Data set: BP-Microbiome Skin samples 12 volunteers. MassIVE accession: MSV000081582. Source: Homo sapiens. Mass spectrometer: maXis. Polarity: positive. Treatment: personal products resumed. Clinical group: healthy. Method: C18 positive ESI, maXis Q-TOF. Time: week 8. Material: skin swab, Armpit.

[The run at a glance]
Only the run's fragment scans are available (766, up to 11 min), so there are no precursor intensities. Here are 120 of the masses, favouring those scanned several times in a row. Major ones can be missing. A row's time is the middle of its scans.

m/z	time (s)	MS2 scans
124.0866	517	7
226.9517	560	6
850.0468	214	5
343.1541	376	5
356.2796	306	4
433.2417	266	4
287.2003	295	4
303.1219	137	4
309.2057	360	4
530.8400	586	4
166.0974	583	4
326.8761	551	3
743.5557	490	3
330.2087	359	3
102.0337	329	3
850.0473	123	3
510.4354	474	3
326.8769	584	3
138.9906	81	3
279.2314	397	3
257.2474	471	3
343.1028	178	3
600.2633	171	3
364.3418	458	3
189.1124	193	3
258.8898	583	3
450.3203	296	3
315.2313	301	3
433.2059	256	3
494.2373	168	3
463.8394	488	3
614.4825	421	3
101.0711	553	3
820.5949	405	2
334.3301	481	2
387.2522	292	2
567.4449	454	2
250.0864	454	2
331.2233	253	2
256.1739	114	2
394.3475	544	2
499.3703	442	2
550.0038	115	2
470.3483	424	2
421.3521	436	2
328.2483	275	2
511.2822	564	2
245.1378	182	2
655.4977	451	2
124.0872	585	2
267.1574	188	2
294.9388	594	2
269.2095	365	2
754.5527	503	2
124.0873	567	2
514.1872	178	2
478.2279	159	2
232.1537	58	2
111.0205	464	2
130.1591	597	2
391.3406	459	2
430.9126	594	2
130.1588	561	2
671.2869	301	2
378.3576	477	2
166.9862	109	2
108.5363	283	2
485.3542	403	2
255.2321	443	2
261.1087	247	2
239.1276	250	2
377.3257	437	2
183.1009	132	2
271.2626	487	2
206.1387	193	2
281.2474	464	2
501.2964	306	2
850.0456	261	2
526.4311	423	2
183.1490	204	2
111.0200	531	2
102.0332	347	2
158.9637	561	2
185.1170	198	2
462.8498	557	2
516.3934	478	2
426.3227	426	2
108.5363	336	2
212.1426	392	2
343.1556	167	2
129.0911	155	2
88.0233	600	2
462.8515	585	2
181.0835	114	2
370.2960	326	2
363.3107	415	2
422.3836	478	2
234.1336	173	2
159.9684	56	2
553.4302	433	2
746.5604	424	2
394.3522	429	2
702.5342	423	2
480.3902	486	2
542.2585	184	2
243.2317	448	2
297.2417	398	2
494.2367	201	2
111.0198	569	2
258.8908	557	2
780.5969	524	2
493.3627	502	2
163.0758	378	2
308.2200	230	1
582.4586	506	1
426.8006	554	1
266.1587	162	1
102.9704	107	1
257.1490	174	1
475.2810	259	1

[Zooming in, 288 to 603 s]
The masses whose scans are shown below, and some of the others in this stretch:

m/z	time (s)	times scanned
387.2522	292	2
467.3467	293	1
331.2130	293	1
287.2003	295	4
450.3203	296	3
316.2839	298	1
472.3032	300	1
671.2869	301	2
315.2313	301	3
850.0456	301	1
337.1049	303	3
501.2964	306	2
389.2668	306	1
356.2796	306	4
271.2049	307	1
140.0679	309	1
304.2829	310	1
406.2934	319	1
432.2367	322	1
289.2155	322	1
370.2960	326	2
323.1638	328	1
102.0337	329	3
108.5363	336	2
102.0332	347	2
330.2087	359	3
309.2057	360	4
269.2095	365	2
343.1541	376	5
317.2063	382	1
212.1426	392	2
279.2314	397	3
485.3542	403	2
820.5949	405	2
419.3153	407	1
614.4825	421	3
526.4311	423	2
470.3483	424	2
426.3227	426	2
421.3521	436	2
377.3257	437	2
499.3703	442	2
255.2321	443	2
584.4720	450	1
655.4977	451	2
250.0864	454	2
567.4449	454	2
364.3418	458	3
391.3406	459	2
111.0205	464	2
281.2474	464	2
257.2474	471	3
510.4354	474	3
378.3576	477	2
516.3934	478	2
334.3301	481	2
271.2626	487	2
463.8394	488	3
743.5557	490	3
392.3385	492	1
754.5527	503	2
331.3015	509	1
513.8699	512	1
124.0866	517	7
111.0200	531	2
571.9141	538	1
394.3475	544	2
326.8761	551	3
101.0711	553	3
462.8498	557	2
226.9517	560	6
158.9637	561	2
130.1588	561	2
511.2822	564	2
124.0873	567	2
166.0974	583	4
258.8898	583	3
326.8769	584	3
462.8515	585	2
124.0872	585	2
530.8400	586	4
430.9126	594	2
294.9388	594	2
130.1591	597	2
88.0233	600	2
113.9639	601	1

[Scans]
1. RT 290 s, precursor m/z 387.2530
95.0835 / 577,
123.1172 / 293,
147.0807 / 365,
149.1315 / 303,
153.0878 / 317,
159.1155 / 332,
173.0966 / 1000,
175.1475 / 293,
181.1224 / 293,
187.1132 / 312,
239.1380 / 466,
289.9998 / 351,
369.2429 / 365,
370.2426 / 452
Tentative composition C24H35O4+. Much of the strong signal is not assigned to this ion.

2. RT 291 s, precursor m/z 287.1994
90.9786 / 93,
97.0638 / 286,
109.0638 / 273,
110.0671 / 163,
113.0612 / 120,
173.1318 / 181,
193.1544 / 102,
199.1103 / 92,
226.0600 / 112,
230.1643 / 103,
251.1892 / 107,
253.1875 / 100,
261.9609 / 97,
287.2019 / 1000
Tentative composition C19H27O2+.

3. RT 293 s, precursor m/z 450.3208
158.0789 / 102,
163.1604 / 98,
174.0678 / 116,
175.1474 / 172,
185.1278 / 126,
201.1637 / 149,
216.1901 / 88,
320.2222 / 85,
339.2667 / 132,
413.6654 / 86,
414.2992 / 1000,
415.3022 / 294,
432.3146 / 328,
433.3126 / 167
The ion is C26H44NO5+.
Candidates for C26H43NO5 [M+H]+, with the chance of each: glycodeoxycholic acid, CC(CCC(=O)NCC(=O)O)C1CCC2C3CCC4CC(O)CCC4(C)C3CC(O)C12C, p=0.24; not listed, p=0.76
Annotated peaks: 414.2992: C26H40NO3+ (loss of 2 H2O); 339.2667: C24H35O+; 320.2222: C19H30NO3+; 201.1637: C15H21+; 175.1474: C13H19+

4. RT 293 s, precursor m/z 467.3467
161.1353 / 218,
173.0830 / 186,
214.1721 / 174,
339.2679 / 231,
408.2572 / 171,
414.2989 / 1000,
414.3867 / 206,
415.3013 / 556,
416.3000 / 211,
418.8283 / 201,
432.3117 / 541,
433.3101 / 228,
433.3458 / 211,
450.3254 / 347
Likely Glycoursodeoxycholic acid, CC(CCC(=O)NCC(=O)O)C1CCC2C3C(O)CC4CC(O)CCC4(C)C3CCC12C or a close isomer (C26H43NO5, [M+NH4]+).

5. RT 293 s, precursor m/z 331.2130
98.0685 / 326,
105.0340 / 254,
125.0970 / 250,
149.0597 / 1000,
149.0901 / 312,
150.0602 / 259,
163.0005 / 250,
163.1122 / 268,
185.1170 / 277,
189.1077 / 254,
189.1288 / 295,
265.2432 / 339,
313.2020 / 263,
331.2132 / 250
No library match. No formula scored well. Neutral losses: H2O to 313.2020. Small ions: 125.0970 C8H13O+.

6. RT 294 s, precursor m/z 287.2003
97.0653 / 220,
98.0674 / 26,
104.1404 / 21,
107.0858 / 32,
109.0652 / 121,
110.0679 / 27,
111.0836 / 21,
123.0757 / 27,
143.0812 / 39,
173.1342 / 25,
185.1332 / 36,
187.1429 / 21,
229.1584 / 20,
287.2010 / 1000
The ion is C19H27O2+. Class: Steroids and steroid derivatives.
Candidates for C19H26O2 [M+H]+, with the chance of each: 4-Androstene-3,17-dione, CC12CCC3C(CCC4=CC(=O)CCC43C)C1CCC2=O, p=0.24; CC1C(=O)CCC2C1CC1C2CCC2=CC(=O)CCC21C, p=0.09; CC12CCCC1C1CCC3=CC(=O)CCC3(C)C1CC2=O, p=0.06; CC12CCC3C(CCC4=CC(=O)CCC43C)C1=CCC2O, p=0.05; CC12CCC(=O)C=C1CCC1C3CCCC(=O)C3CCC12, p=0.04; not listed, p=0.52
Annotated peaks: 287.2010: precursor; 229.1584: C16H21O+ (loss of C3H6O); 185.1332: C14H17+; 109.0652: C7H9O+; 107.0858: C8H11+; 97.0653: C6H9O+

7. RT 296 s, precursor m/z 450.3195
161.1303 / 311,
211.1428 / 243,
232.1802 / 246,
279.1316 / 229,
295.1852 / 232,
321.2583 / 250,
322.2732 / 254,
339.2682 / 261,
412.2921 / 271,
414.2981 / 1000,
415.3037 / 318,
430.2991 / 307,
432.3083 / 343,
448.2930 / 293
Appears at about the same time as scan 4, and together they fit one molecule, C26H43NO5, as [M+NH4]+ there and [M+H]+ here. Without that clue: Tentatively glycodeoxycholic acid, CC(CCC(=O)NCC(=O)O)C1CCC2C3CCC4CC(O)CCC4(C)C3CC(O)C12C or a related isomer (C26H43NO5, [M+H]+). Much of the strong signal is not assigned to this ion.

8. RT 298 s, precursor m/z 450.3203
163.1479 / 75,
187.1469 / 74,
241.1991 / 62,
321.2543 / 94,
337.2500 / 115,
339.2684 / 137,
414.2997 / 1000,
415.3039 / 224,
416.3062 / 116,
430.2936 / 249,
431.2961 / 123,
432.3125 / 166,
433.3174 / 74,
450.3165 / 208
Elutes with scan 4, and the two masses fit one molecule, C26H43NO5, as [M+NH4]+ there and [M+H]+ here. Without that clue: [M+H]+ of C26H43NO5: glycodeoxycholic acid, CC(CCC(=O)NCC(=O)O)C1CCC2C3CCC4CC(O)CCC4(C)C3CC(O)C12C, or an isomer much like it. Class: Steroids and steroid derivatives.
Candidates for C26H43NO5 [M+H]+, with the chance of each: glycodeoxycholic acid, CC(CCC(=O)NCC(=O)O)C1CCC2C3CCC4CC(O)CCC4(C)C3CC(O)C12C, p=0.45; CC(CCC(=O)NCC(=O)O)C1CCC2C3C(O)CC4CCCCC4(C)C3CC(O)C12C (in silico), p=0.04; Glycoursodeoxycholic acid, CC(CCC(=O)NCC(=O)O)C1CCC2C3C(O)CC4CC(O)CCC4(C)C3CCC12C, p=0.04; not listed, p=0.47
Annotated peaks: 450.3165: precursor; 432.3125: C26H42NO4+ (loss of H2O); 414.2997: C26H40NO3+ (loss of 2 H2O); 339.2684: C24H35O+; 337.2500: C24H33O+; 187.1469: C14H19+; 163.1479: C12H19+

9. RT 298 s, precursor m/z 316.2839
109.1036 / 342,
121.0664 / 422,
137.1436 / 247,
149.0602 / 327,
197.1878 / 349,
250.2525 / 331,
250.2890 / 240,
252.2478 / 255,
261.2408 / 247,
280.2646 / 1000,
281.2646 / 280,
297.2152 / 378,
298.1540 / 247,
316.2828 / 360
Tentative composition C18H38NO3+. Much of the strong signal is not assigned to this ion.

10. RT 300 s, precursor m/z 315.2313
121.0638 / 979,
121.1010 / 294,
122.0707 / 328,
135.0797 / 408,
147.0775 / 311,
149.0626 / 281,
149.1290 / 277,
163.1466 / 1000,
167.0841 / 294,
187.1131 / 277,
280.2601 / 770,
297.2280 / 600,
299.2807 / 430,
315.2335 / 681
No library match. No formula scored well. Small ions: 121.1010 C9H13+.

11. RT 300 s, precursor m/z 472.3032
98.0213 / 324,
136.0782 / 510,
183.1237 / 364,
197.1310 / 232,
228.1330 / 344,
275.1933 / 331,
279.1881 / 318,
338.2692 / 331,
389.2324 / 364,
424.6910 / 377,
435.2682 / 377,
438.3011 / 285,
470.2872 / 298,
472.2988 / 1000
The ion is C26H43NNaO5+. Another ion of the same compound would help confirm this.

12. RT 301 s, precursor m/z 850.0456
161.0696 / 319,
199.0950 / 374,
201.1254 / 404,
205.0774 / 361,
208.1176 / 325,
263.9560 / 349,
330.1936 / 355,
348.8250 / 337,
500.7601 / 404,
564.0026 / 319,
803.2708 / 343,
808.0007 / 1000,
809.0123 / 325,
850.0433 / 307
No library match. No formula scored well. Neutral losses: C3H6 to 808.0007.

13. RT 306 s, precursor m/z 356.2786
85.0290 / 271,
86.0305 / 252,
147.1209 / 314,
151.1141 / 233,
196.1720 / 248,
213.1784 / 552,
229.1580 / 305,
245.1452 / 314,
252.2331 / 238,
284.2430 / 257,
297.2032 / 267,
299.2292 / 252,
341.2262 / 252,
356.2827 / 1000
Tentative composition C20H38NO4+. A better scan would help confirm this. Much of the strong signal is not assigned to this ion.

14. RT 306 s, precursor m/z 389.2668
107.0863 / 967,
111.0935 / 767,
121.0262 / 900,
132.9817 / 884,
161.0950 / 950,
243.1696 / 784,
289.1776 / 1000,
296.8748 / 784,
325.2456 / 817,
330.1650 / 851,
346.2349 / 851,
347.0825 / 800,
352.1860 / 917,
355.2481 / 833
Tentative composition C24H37O4+. A better scan would help confirm this. Much of the strong signal is not assigned to this ion.

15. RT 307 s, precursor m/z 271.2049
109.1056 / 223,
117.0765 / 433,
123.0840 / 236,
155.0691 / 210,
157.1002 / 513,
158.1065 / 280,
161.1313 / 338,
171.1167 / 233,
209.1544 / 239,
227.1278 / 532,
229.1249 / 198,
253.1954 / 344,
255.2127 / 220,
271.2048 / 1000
Tentative composition C19H27O+. A better scan would help confirm this. Much of the strong signal is not assigned to this ion.

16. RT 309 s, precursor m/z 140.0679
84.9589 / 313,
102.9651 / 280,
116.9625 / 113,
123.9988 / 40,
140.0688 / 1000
The ion is C5H11NNaO2+. Another ion of the same compound would help confirm this.

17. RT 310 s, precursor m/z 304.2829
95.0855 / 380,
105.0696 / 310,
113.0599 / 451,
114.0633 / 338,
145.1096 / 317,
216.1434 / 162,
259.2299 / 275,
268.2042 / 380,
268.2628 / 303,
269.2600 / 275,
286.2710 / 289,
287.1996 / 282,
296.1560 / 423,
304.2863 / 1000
Tentative composition C17H38NO3+. A better scan would help confirm this.

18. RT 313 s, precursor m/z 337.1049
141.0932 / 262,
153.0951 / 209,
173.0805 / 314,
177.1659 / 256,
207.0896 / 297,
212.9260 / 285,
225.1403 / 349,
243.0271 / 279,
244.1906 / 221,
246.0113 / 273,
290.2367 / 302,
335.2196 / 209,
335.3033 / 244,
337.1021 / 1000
Tentative composition C18H18NaO5+. Another ion of the same compound would help confirm this. Much of the strong signal is not assigned to this ion.

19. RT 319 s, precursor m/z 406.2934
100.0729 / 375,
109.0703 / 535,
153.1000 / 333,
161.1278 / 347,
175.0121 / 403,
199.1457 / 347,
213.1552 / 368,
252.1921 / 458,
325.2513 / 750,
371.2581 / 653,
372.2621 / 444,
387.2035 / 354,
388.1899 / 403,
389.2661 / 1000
Tentative composition C24H40NO4+. Much of the strong signal is not assigned to this ion.

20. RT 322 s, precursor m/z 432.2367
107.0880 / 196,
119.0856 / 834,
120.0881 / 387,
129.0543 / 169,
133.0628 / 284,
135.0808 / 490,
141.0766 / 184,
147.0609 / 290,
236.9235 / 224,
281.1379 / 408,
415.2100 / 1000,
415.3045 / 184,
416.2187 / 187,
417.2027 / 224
Tentatively Dimethyldibenzylidene sorbitol, Cc1ccc(C2OC3COC(c4ccc(C)c(C)c4)OC3C(C(O)CO)O2)cc1C or a related isomer (C24H30O6, [M+NH4]+). A better scan would help confirm this.
Candidates for C24H30O6 [M+NH4]+, with the chance of each: Dimethyldibenzylidene sorbitol, Cc1ccc(C2OC3COC(c4ccc(C)c(C)c4)OC3C(C(O)CO)O2)cc1C, p=0.06; CCc1ccc(C2OC3COC(c4ccc(CC)cc4)OC3C(C(O)CO)O2)cc1, p=0.05; Cc1ccc(C2OCC(C(O)C(O)C3COC(c4ccc(C)c(C)c4)O3)O2)cc1C, p=0.04; Cc1cc(C)cc(C2OC3COC(c4cc(C)cc(C)c4)OC3C(C(O)CO)O2)c1, p=0.04; not listed, p=0.81
Annotated peaks: 415.2100: C24H31O6+ (loss of NH3); 281.1379: C15H21O5+; 135.0808: C9H11O+; 129.0543: C6H9O3+; 119.0856: C9H11+

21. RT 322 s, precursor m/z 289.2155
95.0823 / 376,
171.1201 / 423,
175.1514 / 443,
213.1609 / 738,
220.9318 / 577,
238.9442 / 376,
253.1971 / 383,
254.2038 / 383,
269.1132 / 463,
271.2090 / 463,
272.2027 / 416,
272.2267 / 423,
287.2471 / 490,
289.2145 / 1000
Tentative composition C19H29O2+. Much of the strong signal is not assigned to this ion.

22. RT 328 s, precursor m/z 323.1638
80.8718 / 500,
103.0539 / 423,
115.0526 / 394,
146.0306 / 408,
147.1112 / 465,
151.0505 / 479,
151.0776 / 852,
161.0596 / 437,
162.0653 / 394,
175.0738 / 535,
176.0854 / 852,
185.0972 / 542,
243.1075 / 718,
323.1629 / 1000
The ion is C21H23O3+. A better scan would help confirm this. Much of the strong signal is not assigned to this ion.

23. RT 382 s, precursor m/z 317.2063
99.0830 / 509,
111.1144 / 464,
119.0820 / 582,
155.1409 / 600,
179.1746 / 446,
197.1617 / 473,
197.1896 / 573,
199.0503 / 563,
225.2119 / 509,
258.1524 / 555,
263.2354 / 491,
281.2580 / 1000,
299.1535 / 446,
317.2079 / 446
Tentative composition C18H30NaO3+. Another ion of the same compound would help confirm this. Much of the strong signal is not assigned to this ion.

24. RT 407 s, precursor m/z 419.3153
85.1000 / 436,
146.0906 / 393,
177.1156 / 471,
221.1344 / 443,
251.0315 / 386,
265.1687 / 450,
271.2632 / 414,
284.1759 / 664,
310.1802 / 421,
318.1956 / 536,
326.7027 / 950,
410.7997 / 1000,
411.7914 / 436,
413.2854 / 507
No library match. No formula scored well. Small ions: 85.1000 C6H13+.

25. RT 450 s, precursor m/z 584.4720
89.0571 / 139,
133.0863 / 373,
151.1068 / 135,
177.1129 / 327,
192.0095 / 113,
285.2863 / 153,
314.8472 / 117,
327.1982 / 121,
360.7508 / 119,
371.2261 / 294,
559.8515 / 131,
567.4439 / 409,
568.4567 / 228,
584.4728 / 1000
Tentative composition C30H66NO9+.

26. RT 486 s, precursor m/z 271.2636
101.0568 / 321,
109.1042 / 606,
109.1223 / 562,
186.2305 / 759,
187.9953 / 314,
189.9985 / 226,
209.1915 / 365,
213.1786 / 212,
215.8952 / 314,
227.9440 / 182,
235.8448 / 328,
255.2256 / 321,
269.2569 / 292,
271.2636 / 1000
Tentative composition C17H35O2+. A better scan would help confirm this. Much of the strong signal is not assigned to this ion.

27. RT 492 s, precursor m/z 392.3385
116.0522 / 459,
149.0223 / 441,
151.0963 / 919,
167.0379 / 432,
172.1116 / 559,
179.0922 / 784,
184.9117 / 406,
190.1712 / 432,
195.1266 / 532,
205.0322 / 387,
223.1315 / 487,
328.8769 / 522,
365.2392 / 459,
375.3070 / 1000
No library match. Tentative formulas, best first: C21H46NO5+ 0.26.

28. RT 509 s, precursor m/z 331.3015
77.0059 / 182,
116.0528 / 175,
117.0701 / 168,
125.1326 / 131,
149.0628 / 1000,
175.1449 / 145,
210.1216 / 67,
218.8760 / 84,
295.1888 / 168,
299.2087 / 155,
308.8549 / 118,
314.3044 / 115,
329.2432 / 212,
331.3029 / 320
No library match. No formula scored well. Small ions: 125.1326 C9H17+, 117.0701 C9H9+.

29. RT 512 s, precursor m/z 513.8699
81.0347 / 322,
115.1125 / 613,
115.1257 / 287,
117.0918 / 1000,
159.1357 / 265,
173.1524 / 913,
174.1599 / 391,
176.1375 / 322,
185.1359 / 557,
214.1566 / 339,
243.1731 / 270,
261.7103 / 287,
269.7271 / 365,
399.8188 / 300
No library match. No formula scored well. Small ions: 174.1599 C8H20N3O+, 81.0347 C5H5O+.

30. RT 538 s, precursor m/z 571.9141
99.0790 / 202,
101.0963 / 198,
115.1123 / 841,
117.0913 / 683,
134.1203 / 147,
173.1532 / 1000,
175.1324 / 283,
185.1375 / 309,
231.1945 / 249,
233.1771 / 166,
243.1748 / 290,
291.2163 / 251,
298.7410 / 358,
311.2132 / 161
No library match. No formula scored well.

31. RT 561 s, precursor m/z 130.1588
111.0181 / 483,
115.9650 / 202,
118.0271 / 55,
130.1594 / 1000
Tentative composition C8H20N+. A better scan would help confirm this.

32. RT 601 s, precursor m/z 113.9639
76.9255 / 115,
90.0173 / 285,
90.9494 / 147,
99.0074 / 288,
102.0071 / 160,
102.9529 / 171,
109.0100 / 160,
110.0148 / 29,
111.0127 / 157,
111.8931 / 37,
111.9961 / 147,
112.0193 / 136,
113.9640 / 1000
Likely inorganic or metal-containing ion. A better scan would help confirm this.

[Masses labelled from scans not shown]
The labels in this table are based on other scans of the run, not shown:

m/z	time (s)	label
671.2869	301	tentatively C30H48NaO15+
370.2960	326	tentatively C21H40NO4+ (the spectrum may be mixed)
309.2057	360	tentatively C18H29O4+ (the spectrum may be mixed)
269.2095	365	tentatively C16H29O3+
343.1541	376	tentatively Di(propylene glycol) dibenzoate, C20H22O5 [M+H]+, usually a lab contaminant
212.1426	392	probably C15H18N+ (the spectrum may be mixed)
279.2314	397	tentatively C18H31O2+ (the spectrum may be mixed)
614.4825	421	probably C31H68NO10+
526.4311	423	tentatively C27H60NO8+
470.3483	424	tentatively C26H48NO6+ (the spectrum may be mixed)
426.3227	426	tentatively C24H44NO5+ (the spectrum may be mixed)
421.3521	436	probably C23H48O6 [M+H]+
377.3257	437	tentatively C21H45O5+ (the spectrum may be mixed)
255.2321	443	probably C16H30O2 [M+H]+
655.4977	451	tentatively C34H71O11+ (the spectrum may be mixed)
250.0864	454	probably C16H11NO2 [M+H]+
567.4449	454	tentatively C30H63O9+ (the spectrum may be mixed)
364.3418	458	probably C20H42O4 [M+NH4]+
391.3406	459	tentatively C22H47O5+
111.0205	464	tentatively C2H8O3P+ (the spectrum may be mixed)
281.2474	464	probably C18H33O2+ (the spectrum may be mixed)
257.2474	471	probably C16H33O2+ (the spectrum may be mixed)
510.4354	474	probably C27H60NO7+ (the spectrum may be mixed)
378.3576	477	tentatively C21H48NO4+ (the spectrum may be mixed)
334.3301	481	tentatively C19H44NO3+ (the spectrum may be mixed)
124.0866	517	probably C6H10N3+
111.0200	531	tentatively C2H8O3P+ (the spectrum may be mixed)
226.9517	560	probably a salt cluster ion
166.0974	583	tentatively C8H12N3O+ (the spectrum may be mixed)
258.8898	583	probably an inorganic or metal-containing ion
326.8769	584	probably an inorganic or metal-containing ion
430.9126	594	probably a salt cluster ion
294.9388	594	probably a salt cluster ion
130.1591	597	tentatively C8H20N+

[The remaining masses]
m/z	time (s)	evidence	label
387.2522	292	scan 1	tentatively C24H35O4+ (the spectrum may be mixed)
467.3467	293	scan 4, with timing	likely Glycoursodeoxycholic acid or an isomer, C26H43NO5 [M+NH4]+, though it may just be [M+NH4]+ of the molecule that gives 450.3203 (glycodeoxycholic acid or an isomer)
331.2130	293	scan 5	unknown
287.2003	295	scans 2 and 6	tentatively C19H27O2+
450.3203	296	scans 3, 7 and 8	glycodeoxycholic acid or an isomer, C26H43NO5 [M+H]+
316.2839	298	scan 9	tentatively C18H38NO3+ (the spectrum may be mixed)
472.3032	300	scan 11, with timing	probably [M+Na]+ of the molecule that gives 450.3203 (glycodeoxycholic acid or an isomer)
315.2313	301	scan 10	unknown
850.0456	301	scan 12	unknown
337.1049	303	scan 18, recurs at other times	tentatively C18H18NaO5+ (the spectrum may be mixed) (perhaps background, or a peak's tail)
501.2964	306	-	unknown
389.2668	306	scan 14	tentatively C24H37O4+ (the spectrum may be mixed)
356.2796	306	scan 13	tentatively C20H38NO4+ (the spectrum may be mixed)
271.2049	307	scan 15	tentatively C19H27O+ (the spectrum may be mixed)
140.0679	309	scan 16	probably C5H11NNaO2+
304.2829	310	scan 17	tentatively C17H38NO3+
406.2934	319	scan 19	tentatively C24H40NO4+ (the spectrum may be mixed)
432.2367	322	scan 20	tentatively Dimethyldibenzylidene sorbitol or an isomer, C24H30O6 [M+NH4]+
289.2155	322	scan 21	tentatively C19H29O2+ (the spectrum may be mixed)
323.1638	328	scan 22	probably C21H23O3+ (the spectrum may be mixed)
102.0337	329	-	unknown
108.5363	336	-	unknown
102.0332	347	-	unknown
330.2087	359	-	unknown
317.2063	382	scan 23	tentatively C18H30NaO3+ (the spectrum may be mixed)
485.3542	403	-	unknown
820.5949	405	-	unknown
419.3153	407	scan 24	unknown
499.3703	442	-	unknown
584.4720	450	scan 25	tentatively C30H66NO9+
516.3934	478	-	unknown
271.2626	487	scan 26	tentatively C17H35O2+ (the spectrum may be mixed)
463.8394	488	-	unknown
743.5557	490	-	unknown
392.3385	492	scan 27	unknown
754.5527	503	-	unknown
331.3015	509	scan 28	unknown
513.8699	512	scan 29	unknown
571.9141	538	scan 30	unknown
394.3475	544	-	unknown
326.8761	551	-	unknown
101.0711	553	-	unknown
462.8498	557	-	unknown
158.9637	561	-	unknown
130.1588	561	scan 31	tentatively C8H20N+
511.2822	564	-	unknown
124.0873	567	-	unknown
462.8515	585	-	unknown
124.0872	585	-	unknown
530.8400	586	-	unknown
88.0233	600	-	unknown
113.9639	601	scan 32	probably an inorganic or metal-containing ion

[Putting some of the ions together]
- At 296 s, 2 masses probably come from one molecule, glycodeoxycholic acid or an isomer (C26H43NO5): 450.3203 [M+H]+ and 472.3032 [M+Na]+.